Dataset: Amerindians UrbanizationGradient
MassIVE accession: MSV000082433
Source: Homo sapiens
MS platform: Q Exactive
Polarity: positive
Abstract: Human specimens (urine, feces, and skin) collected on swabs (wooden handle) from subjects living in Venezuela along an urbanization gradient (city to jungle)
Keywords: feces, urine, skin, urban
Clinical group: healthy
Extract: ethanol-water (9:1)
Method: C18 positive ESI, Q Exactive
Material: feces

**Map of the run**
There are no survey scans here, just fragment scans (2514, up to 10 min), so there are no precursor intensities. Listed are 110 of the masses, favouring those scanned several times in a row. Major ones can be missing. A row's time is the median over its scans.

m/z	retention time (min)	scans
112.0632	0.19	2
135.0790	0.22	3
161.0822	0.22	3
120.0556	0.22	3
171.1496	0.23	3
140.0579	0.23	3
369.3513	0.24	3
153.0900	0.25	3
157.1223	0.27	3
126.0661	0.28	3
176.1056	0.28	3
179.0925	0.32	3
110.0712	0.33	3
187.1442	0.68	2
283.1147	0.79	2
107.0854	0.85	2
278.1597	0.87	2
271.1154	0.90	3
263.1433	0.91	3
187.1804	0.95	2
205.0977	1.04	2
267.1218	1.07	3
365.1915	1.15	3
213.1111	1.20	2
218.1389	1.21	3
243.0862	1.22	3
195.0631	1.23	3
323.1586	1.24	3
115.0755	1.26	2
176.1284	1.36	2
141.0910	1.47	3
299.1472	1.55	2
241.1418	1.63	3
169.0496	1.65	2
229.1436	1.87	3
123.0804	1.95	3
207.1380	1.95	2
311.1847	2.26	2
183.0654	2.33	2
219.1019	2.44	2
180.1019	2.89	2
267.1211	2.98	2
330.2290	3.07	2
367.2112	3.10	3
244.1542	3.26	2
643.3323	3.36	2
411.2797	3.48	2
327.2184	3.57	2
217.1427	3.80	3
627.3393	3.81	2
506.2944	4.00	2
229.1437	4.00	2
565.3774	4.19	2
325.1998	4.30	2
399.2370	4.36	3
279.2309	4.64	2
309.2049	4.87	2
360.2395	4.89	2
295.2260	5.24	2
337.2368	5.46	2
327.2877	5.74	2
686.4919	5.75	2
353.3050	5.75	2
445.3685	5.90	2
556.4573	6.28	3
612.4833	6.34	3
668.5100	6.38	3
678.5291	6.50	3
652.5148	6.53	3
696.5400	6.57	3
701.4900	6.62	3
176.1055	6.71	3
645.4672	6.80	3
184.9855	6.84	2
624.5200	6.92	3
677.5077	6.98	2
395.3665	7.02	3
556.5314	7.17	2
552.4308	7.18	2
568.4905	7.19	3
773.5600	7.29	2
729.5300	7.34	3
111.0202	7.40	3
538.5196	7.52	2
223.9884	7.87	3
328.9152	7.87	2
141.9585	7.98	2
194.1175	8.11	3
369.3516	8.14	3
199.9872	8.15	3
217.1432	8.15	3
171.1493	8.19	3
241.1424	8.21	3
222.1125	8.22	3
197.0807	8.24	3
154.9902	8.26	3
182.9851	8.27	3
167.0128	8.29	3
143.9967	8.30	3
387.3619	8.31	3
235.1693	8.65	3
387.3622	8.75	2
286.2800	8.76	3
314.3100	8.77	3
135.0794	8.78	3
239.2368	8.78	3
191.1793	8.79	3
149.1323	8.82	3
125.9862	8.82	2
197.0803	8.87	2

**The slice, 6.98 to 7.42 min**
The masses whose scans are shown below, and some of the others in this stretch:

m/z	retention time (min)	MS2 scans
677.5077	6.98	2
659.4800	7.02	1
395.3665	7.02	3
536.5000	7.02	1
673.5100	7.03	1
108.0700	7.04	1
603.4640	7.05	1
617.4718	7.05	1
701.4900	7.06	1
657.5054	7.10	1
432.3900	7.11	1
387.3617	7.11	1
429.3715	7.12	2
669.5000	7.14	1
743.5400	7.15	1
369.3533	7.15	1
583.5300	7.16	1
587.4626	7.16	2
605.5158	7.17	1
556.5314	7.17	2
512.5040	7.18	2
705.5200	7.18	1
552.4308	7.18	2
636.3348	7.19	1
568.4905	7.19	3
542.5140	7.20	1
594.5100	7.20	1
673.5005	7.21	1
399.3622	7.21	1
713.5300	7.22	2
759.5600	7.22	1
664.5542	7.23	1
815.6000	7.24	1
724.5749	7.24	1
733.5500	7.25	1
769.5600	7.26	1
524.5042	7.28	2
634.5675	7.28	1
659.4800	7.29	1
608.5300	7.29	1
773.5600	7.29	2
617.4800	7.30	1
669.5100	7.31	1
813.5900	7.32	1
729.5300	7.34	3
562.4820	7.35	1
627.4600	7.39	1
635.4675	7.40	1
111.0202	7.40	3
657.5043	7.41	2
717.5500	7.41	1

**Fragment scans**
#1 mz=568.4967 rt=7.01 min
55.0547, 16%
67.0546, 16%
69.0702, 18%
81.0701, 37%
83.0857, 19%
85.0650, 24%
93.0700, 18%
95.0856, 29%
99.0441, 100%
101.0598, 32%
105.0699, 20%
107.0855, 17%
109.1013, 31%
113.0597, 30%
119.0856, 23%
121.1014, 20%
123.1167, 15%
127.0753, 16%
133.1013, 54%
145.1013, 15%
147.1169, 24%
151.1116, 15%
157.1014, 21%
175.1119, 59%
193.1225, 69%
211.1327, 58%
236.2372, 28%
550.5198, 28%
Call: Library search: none. No formula scored well. Fragments with one fitting formula: 157.1014 C12H13+, 147.1169 C11H15+, 145.1013 C11H13+, 123.1167 C9H15+, 119.0856 C9H11+, 113.0597 C6H9O2+, 109.1013 C8H13+, 107.0855 C8H11+, 105.0699 C8H9+, 101.0598 C5H9O2+, 99.0441 C5H7O2+, 95.0856 C7H11+, 93.0700 C7H9+, 85.0650 C5H9O+, 83.0857 C6H11+, 81.0701 C6H9+, 69.0702 C5H9+, 67.0546 C5H7+, 55.0547 C4H7+.

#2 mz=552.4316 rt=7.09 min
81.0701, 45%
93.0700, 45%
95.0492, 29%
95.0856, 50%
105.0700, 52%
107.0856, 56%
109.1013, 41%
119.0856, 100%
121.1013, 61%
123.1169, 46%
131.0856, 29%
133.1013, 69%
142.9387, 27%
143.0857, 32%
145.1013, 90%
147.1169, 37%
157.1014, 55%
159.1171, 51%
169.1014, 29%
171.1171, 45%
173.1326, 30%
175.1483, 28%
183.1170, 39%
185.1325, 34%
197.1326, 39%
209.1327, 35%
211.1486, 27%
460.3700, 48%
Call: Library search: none. Ranked ion formulas (unconfirmed): C38H54N3+ 0.09. Fragments with one fitting formula: 173.1326 C13H17+, 171.1171 C13H15+, 169.1014 C13H13+, 159.1171 C12H15+, 157.1014 C12H13+, 147.1169 C11H15+, 145.1013 C11H13+, 143.0857 C11H11+, 131.0856 C10H11+, 123.1169 C9H15+, 119.0856 C9H11+, 109.1013 C8H13+, 107.0856 C8H11+, 105.0700 C8H9+, 95.0856 C7H11+, 95.0492 C6H7O+, 93.0700 C7H9+, 81.0701 C6H9+.

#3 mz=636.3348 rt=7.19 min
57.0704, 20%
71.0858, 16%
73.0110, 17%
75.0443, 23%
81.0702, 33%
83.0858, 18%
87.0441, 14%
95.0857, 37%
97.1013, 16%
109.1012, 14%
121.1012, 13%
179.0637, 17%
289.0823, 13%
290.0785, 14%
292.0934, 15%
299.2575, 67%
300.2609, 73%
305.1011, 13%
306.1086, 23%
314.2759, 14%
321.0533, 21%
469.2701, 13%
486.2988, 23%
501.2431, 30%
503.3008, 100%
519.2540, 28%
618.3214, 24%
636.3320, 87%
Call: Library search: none. No formula scored well. Fragments with one fitting formula: 109.1012 C8H13+, 97.1013 C7H13+, 95.0857 C7H11+, 87.0441 C4H7O2+, 83.0858 C6H11+, 81.0702 C6H9+, 75.0443 C3H7O2+, 71.0858 C5H11+, 57.0704 C4H9+.

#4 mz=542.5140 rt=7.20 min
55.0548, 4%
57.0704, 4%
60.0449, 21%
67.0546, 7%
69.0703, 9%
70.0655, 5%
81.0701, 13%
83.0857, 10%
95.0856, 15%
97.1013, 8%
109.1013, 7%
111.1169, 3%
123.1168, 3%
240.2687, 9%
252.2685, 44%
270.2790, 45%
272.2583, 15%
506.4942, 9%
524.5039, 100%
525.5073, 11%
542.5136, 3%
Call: C33H68NO4+; most likely C33H67NO4 as [M+H]+. No structure assigned. (p = 0.98). Class: Sphingolipids.
Peak assignments: m/z 55.0548 C4H7+ | m/z 57.0704 C4H9+ | m/z 60.0449 C2H6NO+ | m/z 67.0546 C5H7+ | m/z 69.0703 C5H9+ | m/z 70.0655 C4H8N+ | m/z 81.0701 C6H9+ | m/z 83.0857 C6H11+ | m/z 95.0856 C7H11+ | m/z 97.1013 C7H13+ | m/z 109.1013 C8H13+ | m/z 240.2687 C16H34N+ | m/z 252.2685 C17H34N+ | m/z 270.2790 C17H36NO+ | m/z 272.2583 C16H34NO2+ | m/z 506.4942 C33H64NO2+ | m/z 524.5039 C33H66NO3+ | m/z 542.5136 precursor

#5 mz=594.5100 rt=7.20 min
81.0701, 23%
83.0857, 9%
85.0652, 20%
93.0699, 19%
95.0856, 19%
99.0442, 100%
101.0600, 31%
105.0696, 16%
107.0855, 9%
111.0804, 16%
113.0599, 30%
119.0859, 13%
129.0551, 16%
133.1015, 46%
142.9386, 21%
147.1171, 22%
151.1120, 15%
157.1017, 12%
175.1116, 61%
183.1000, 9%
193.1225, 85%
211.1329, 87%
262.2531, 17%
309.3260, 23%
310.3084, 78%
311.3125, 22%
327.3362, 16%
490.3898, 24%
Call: Tentative composition C36H68NO5+. A better scan would help confirm this. (p = 0.77).
Peak assignments: m/z 81.0701 C6H9+ | m/z 83.0857 C6H11+ | m/z 85.0652 C5H9O+ | m/z 93.0699 C7H9+ | m/z 95.0856 C7H11+ | m/z 99.0442 C5H7O2+ | m/z 101.0600 C5H9O2+ | m/z 105.0696 C8H9+ | m/z 107.0855 C8H11+ | m/z 111.0804 C7H11O+ | m/z 113.0599 C6H9O2+ | m/z 119.0859 C9H11+ | m/z 129.0551 C6H9O3+ | m/z 147.1171 C11H15+ | m/z 151.1120 C10H15O+ | m/z 157.1017 C12H13+ | m/z 175.1116 C12H15O+ | m/z 193.1225 C12H17O2+ | m/z 211.1329 C12H19O3+ | m/z 262.2531 C18H32N+

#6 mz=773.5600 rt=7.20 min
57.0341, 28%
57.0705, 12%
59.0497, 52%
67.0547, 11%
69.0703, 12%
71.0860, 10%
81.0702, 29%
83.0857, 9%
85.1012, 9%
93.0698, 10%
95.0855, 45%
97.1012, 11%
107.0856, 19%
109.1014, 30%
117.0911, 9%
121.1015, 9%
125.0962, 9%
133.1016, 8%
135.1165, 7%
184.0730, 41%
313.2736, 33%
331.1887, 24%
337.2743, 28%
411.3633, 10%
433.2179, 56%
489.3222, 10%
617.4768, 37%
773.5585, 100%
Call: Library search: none. No formula scored well. Fragments with one fitting formula: 135.1165 C10H15+, 117.0911 C6H13O2+, 109.1014 C8H13+, 107.0856 C8H11+, 97.1012 C7H13+, 95.0855 C7H11+, 93.0698 C7H9+, 85.1012 C6H13+, 83.0857 C6H11+, 81.0702 C6H9+, 71.0860 C5H11+, 69.0703 C5H9+, 67.0547 C5H7+, 59.0497 C3H7O+, 57.0705 C4H9+, 57.0341 C3H5O+.

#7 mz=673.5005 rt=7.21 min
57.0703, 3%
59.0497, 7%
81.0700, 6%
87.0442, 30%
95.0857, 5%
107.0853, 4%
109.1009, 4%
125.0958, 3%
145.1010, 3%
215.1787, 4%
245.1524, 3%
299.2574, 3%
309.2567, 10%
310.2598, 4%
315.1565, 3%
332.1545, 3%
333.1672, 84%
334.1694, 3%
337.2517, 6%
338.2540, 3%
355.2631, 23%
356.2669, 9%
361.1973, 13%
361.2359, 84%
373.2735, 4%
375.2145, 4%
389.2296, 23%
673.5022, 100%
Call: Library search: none. No formula scored well. Fragments with one fitting formula: 95.0857 C7H11+, 87.0442 C4H7O2+, 81.0700 C6H9+, 59.0497 C3H7O+.

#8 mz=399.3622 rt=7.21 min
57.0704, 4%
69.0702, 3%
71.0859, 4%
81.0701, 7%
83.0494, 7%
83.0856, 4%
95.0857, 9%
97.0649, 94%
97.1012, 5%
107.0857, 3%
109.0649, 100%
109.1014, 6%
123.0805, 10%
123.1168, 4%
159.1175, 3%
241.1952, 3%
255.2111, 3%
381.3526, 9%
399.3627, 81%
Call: [M+H]+ of C28H46O; best candidate, uncertain: campest-4-en-3-one, CC(C)C(C)CCC(C)C1CCC2C3CCC4=CC(=O)CCC4(C)C3CCC12C. (p = 0.70). Class: Steroids and steroid derivatives.
Peak assignments: m/z 71.0859 C5H11+ | m/z 81.0701 C6H9+ | m/z 83.0494 C5H7O+ | m/z 83.0856 C6H11+ | m/z 95.0857 C7H11+ | m/z 97.0649 C6H9O+ | m/z 97.1012 C7H13+ | m/z 109.0649 C7H9O+ | m/z 109.1014 C8H13+ | m/z 123.1168 C9H15+ | m/z 381.3526 C28H45+ | m/z 399.3627 precursor
Structure candidates for C28H46O [M+H]+, most likely first: campest-4-en-3-one, CC(C)C(C)CCC(C)C1CCC2C3CCC4=CC(=O)CCC4(C)C3CCC12C (0.70) | CCC(C)CCCC(C)C1CCC2C3CCC4=CC(=O)CCC4(C)C3CCC12C (0.03) | something else (0.27)

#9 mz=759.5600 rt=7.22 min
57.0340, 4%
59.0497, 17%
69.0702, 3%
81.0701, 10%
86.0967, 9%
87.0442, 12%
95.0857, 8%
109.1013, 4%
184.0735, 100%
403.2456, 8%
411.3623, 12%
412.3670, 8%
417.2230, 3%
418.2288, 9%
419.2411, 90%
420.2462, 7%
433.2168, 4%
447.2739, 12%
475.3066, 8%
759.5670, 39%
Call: Tentative composition C41H80N2O8P+. Another ion of the same compound would help confirm this. (p = 0.71).
Peak assignments: m/z 59.0497 C3H7O+ | m/z 81.0701 C6H9+ | m/z 86.0967 C5H12N+ | m/z 87.0442 C4H7O2+ | m/z 95.0857 C7H11+ | m/z 109.1013 C8H13+ | m/z 184.0735 C5H15NO4P+ | m/z 411.3623 C29H47O+ | m/z 759.5670 precursor

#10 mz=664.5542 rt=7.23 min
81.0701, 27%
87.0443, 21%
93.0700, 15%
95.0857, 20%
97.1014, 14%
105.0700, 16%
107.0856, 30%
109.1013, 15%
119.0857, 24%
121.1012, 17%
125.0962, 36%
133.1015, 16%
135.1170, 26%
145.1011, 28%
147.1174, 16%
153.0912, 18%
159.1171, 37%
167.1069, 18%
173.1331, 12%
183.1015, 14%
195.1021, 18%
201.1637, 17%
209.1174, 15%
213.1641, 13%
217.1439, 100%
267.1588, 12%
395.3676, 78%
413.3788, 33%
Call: The ion is C40H74NO6+. Another ion of the same compound would help confirm this. (p = 0.95).
Peak assignments: m/z 81.0701 C6H9+ | m/z 87.0443 C4H7O2+ | m/z 93.0700 C7H9+ | m/z 95.0857 C7H11+ | m/z 97.1014 C7H13+ | m/z 105.0700 C8H9+ | m/z 107.0856 C8H11+ | m/z 109.1013 C8H13+ | m/z 119.0857 C9H11+ | m/z 135.1170 C10H15+ | m/z 145.1011 C11H13+ | m/z 147.1174 C11H15+ | m/z 153.0912 C9H13O2+ | m/z 159.1171 C12H15+ | m/z 167.1069 C10H15O2+ | m/z 173.1331 C13H17+ | m/z 183.1015 C10H15O3+ | m/z 195.1021 C11H15O3+ | m/z 201.1637 C15H21+ | m/z 209.1174 C12H17O3+ | m/z 213.1641 C16H21+ | m/z 217.1439 C11H21O4+ | m/z 267.1588 C15H23O4+ | m/z 413.3788 C29H49O+

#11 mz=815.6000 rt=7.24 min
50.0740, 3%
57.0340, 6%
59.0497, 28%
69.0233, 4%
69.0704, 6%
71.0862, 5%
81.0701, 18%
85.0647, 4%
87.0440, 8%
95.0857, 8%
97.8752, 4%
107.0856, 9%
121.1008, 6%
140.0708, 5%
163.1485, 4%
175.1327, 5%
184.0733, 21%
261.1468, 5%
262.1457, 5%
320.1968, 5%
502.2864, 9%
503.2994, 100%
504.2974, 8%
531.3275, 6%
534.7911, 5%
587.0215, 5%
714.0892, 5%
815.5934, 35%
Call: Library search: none. No formula scored well. Fragments with one fitting formula: 140.0708 C7H10NO2+, 107.0856 C8H11+, 95.0857 C7H11+, 87.0440 C4H7O2+, 81.0701 C6H9+, 69.0704 C5H9+, 59.0497 C3H7O+, 57.0340 C3H5O+.

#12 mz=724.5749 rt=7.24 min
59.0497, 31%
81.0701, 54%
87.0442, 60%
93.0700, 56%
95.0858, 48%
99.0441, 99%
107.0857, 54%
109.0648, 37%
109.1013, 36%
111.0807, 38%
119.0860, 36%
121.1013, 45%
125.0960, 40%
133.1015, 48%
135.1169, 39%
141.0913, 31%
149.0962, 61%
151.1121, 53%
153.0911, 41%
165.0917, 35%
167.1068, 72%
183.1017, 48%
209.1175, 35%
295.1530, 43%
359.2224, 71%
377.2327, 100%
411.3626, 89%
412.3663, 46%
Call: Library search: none. No formula scored well. Fragments with one fitting formula: 165.0917 C10H13O2+, 151.1121 C10H15O+, 149.0962 C10H13O+, 141.0913 C8H13O2+, 135.1169 C10H15+, 119.0860 C9H11+, 111.0807 C7H11O+, 109.1013 C8H13+, 109.0648 C7H9O+, 107.0857 C8H11+, 99.0441 C5H7O2+, 95.0858 C7H11+, 93.0700 C7H9+, 87.0442 C4H7O2+, 81.0701 C6H9+, 59.0497 C3H7O+.

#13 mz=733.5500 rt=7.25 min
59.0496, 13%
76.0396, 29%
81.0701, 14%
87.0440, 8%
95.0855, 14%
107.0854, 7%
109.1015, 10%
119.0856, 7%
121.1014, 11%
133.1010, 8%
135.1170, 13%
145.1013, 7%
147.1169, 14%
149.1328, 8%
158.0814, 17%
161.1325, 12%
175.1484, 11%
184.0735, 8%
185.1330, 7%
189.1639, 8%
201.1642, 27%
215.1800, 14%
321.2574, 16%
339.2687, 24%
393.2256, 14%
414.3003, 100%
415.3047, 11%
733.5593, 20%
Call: Tentative composition C39H78N2O8P+. A better scan would help confirm this. (p = 0.71).
Peak assignments: m/z 59.0496 C3H7O+ | m/z 76.0396 C2H6NO2+ | m/z 81.0701 C6H9+ | m/z 87.0440 C4H7O2+ | m/z 95.0855 C7H11+ | m/z 107.0854 C8H11+ | m/z 109.1015 C8H13+ | m/z 119.0856 C9H11+ | m/z 135.1170 C10H15+ | m/z 145.1013 C11H13+ | m/z 147.1169 C11H15+ | m/z 149.1328 C11H17+ | m/z 158.0814 C7H12NO3+ | m/z 161.1325 C12H17+ | m/z 175.1484 C13H19+ | m/z 184.0735 C5H15NO4P+ | m/z 185.1330 C14H17+ | m/z 189.1639 C14H21+ | m/z 201.1642 C15H21+ | m/z 215.1800 C16H23+ | m/z 321.2574 C24H33+ | m/z 339.2687 C24H35O+

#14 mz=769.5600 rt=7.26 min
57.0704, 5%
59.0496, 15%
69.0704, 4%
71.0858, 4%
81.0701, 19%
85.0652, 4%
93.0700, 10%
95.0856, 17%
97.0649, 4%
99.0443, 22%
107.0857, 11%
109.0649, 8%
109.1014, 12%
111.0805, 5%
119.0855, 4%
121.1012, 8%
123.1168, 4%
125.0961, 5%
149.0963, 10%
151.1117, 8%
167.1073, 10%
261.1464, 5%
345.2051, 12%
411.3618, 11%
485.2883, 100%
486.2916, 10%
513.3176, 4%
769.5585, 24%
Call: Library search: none. No formula scored well. Fragments with one fitting formula: 167.1073 C10H15O2+, 149.0963 C10H13O+, 109.1014 C8H13+, 109.0649 C7H9O+, 107.0857 C8H11+, 99.0443 C5H7O2+, 95.0856 C7H11+, 93.0700 C7H9+, 81.0701 C6H9+, 59.0496 C3H7O+.

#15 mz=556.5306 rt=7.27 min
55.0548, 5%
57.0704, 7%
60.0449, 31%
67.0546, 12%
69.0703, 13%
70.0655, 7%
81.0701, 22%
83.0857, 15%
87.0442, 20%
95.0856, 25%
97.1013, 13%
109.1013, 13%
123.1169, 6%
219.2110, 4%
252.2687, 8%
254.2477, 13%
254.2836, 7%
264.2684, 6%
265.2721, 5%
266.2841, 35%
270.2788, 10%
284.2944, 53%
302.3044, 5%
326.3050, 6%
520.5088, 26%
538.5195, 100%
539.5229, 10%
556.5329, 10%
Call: C34H70NO4+; most likely C34H69NO4 as [M+H]+. No structure assigned. (p = 0.97). Class: Sphingolipids.
Peak assignments: m/z 55.0548 C4H7+ | m/z 57.0704 C4H9+ | m/z 60.0449 C2H6NO+ | m/z 67.0546 C5H7+ | m/z 69.0703 C5H9+ | m/z 70.0655 C4H8N+ | m/z 81.0701 C6H9+ | m/z 83.0857 C6H11+ | m/z 87.0442 C4H7O2+ | m/z 95.0856 C7H11+ | m/z 97.1013 C7H13+ | m/z 109.1013 C8H13+ | m/z 123.1169 C9H15+ | m/z 219.2110 C16H27+ | m/z 252.2687 C17H34N+ | m/z 254.2477 C16H32NO+ | m/z 254.2836 C17H36N+ | m/z 264.2684 C18H34N+ | m/z 266.2841 C18H36N+ | m/z 270.2788 C17H36NO+ | m/z 284.2944 C18H38NO+ | m/z 302.3044 C18H40NO2+ | m/z 326.3050 C20H40NO2+ | m/z 520.5088 C34H66NO2+ | m/z 538.5195 C34H68NO3+ | m/z 556.5329 precursor

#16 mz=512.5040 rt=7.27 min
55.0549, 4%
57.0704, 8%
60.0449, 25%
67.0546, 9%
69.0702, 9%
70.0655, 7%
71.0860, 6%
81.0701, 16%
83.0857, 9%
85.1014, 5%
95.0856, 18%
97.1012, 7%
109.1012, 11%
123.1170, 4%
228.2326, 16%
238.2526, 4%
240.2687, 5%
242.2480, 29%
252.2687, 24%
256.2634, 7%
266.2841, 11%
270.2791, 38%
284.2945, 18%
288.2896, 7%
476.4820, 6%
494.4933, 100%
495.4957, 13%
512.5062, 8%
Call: C32H66NO3+; most likely C32H65NO3 as [M+H]+. No structure assigned. (p = 0.95).
Peak assignments: m/z 57.0704 C4H9+ | m/z 60.0449 C2H6NO+ | m/z 67.0546 C5H7+ | m/z 69.0702 C5H9+ | m/z 70.0655 C4H8N+ | m/z 71.0860 C5H11+ | m/z 81.0701 C6H9+ | m/z 83.0857 C6H11+ | m/z 85.1014 C6H13+ | m/z 95.0856 C7H11+ | m/z 97.1012 C7H13+ | m/z 109.1012 C8H13+ | m/z 123.1170 C9H15+ | m/z 228.2326 C14H30NO+ | m/z 238.2526 C16H32N+ | m/z 240.2687 C16H34N+ | m/z 242.2480 C15H32NO+ | m/z 252.2687 C17H34N+ | m/z 256.2634 C16H34NO+ | m/z 266.2841 C18H36N+ | m/z 270.2791 C17H36NO+ | m/z 284.2945 C18H38NO+ | m/z 288.2896 C17H38NO2+ | m/z 476.4820 C32H62NO+ | m/z 494.4933 C32H64NO2+ | m/z 512.5062 precursor

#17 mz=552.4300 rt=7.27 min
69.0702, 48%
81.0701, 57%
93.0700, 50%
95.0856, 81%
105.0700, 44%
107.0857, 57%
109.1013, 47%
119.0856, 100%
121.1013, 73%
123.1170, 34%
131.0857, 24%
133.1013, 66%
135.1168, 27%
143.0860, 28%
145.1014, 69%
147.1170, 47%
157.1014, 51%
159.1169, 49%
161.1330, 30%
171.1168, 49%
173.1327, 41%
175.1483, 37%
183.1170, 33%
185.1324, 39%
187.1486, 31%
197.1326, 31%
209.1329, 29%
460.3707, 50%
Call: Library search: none. No formula scored well. Fragments with one fitting formula: 173.1327 C13H17+, 171.1168 C13H15+, 161.1330 C12H17+, 159.1169 C12H15+, 157.1014 C12H13+, 147.1170 C11H15+, 145.1014 C11H13+, 143.0860 C11H11+, 135.1168 C10H15+, 131.0857 C10H11+, 123.1170 C9H15+, 119.0856 C9H11+, 109.1013 C8H13+, 107.0857 C8H11+, 105.0700 C8H9+, 95.0856 C7H11+, 93.0700 C7H9+, 81.0701 C6H9+, 69.0702 C5H9+.

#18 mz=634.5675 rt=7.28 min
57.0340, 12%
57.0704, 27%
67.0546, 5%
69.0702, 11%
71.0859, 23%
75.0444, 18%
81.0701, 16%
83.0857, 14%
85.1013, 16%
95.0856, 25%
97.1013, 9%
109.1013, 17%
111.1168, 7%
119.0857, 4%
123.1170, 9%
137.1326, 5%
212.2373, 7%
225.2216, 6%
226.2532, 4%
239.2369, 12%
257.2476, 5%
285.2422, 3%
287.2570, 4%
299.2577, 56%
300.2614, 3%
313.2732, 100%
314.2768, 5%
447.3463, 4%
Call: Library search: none. No formula scored well. Fragments with one fitting formula: 137.1326 C10H17+, 123.1170 C9H15+, 111.1168 C8H15+, 109.1013 C8H13+, 97.1013 C7H13+, 95.0856 C7H11+, 85.1013 C6H13+, 83.0857 C6H11+, 81.0701 C6H9+, 75.0444 C3H7O2+, 71.0859 C5H11+, 69.0702 C5H9+, 67.0546 C5H7+, 57.0704 C4H9+, 57.0340 C3H5O+.

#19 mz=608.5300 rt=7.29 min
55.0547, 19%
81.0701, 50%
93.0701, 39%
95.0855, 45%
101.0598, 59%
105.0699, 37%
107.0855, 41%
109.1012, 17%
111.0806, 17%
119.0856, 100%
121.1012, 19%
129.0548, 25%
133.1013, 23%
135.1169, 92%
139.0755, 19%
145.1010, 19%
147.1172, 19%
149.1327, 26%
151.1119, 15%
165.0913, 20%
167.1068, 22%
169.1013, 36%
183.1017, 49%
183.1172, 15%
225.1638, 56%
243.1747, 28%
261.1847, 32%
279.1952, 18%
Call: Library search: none. No formula scored well. Fragments with one fitting formula: 169.1013 C13H13+, 151.1119 C10H15O+, 149.1327 C11H17+, 147.1172 C11H15+, 145.1010 C11H13+, 135.1169 C10H15+, 129.0548 C6H9O3+, 119.0856 C9H11+, 111.0806 C7H11O+, 109.1012 C8H13+, 107.0855 C8H11+, 105.0699 C8H9+, 101.0598 C5H9O2+, 95.0855 C7H11+, 93.0701 C7H9+, 81.0701 C6H9+, 55.0547 C4H7+.

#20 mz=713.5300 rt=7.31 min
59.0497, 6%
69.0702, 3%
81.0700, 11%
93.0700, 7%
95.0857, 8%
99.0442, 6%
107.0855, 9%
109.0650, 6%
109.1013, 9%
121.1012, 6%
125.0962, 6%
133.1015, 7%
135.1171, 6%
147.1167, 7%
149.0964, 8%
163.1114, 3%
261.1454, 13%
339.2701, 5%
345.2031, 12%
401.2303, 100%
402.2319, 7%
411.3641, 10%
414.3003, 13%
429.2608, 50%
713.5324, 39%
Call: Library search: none. No formula scored well. Fragments with one fitting formula: 149.0964 C10H13O+, 147.1167 C11H15+, 135.1171 C10H15+, 109.1013 C8H13+, 109.0650 C7H9O+, 107.0855 C8H11+, 99.0442 C5H7O2+, 95.0857 C7H11+, 93.0700 C7H9+, 81.0700 C6H9+, 59.0497 C3H7O+.

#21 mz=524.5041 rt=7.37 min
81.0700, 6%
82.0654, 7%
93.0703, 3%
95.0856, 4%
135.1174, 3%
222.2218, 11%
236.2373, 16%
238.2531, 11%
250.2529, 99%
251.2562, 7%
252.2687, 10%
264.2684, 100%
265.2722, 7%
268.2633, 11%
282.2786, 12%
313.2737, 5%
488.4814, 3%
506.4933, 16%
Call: Fragments are those of a ceramide. Mass fits Cer 33:1;O2, C33H65NO3, as [M+H]+.
Peak assignments: m/z 81.0700 C6H9+ | m/z 82.0654 C5H8N+ | m/z 95.0856 C7H11+ | m/z 222.2218 C15H28N+ | m/z 236.2373 C16H30N+ | m/z 238.2531 C16H32N+ | m/z 250.2529 C17H32N+ | m/z 252.2687 C17H34N+ | m/z 264.2684 C18H34N+ | m/z 268.2633 C17H34NO+ | m/z 282.2786 C18H36NO+ | m/z 313.2737 C19H37O3+ | m/z 506.4933 C33H64NO2+

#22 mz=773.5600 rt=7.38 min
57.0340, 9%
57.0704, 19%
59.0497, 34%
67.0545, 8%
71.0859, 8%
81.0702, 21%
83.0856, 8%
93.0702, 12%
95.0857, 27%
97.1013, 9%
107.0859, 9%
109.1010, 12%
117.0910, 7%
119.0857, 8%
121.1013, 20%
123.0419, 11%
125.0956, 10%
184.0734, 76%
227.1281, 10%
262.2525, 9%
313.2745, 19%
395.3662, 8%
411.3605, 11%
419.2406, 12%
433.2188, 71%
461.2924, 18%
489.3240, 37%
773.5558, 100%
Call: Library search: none. No formula scored well. Fragments with one fitting formula: 119.0857 C9H11+, 117.0910 C6H13O2+, 109.1010 C8H13+, 107.0859 C8H11+, 97.1013 C7H13+, 95.0857 C7H11+, 93.0702 C7H9+, 83.0856 C6H11+, 81.0702 C6H9+, 71.0859 C5H11+, 67.0545 C5H7+, 59.0497 C3H7O+, 57.0704 C4H9+, 57.0340 C3H5O+.

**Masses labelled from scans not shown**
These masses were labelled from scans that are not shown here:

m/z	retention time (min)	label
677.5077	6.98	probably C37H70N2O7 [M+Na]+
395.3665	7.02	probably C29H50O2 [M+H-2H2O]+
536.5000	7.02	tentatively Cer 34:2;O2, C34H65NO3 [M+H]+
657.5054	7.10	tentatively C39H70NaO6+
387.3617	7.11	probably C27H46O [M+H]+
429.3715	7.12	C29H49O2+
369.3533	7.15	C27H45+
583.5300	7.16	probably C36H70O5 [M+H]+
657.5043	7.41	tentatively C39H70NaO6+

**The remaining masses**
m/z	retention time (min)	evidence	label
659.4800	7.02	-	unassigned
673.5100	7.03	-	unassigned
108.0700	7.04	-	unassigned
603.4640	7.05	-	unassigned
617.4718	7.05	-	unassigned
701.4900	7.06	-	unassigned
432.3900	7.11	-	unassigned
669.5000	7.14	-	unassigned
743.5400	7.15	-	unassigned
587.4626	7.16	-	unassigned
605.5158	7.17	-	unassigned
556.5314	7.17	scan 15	probably C34H69NO4 [M+H]+
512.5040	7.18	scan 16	probably C32H65NO3 [M+H]+
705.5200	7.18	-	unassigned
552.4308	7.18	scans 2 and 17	unassigned
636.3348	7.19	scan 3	unassigned
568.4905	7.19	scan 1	unassigned
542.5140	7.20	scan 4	probably C33H67NO4 [M+H]+
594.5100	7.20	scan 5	tentatively C36H68NO5+
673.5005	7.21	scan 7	unassigned
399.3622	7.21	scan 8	tentatively campest-4-en-3-one, C28H46O [M+H]+
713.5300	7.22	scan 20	unassigned
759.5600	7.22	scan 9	tentatively C41H80N2O8P+
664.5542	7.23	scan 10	probably C40H74NO6+
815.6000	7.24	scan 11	unassigned
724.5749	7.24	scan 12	unassigned
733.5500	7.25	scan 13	tentatively C39H78N2O8P+
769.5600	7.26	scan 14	unassigned
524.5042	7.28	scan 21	Cer 33:1;O2, C33H65NO3 [M+H]+
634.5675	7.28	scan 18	unassigned
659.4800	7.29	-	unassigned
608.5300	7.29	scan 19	unassigned
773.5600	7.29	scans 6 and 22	unassigned
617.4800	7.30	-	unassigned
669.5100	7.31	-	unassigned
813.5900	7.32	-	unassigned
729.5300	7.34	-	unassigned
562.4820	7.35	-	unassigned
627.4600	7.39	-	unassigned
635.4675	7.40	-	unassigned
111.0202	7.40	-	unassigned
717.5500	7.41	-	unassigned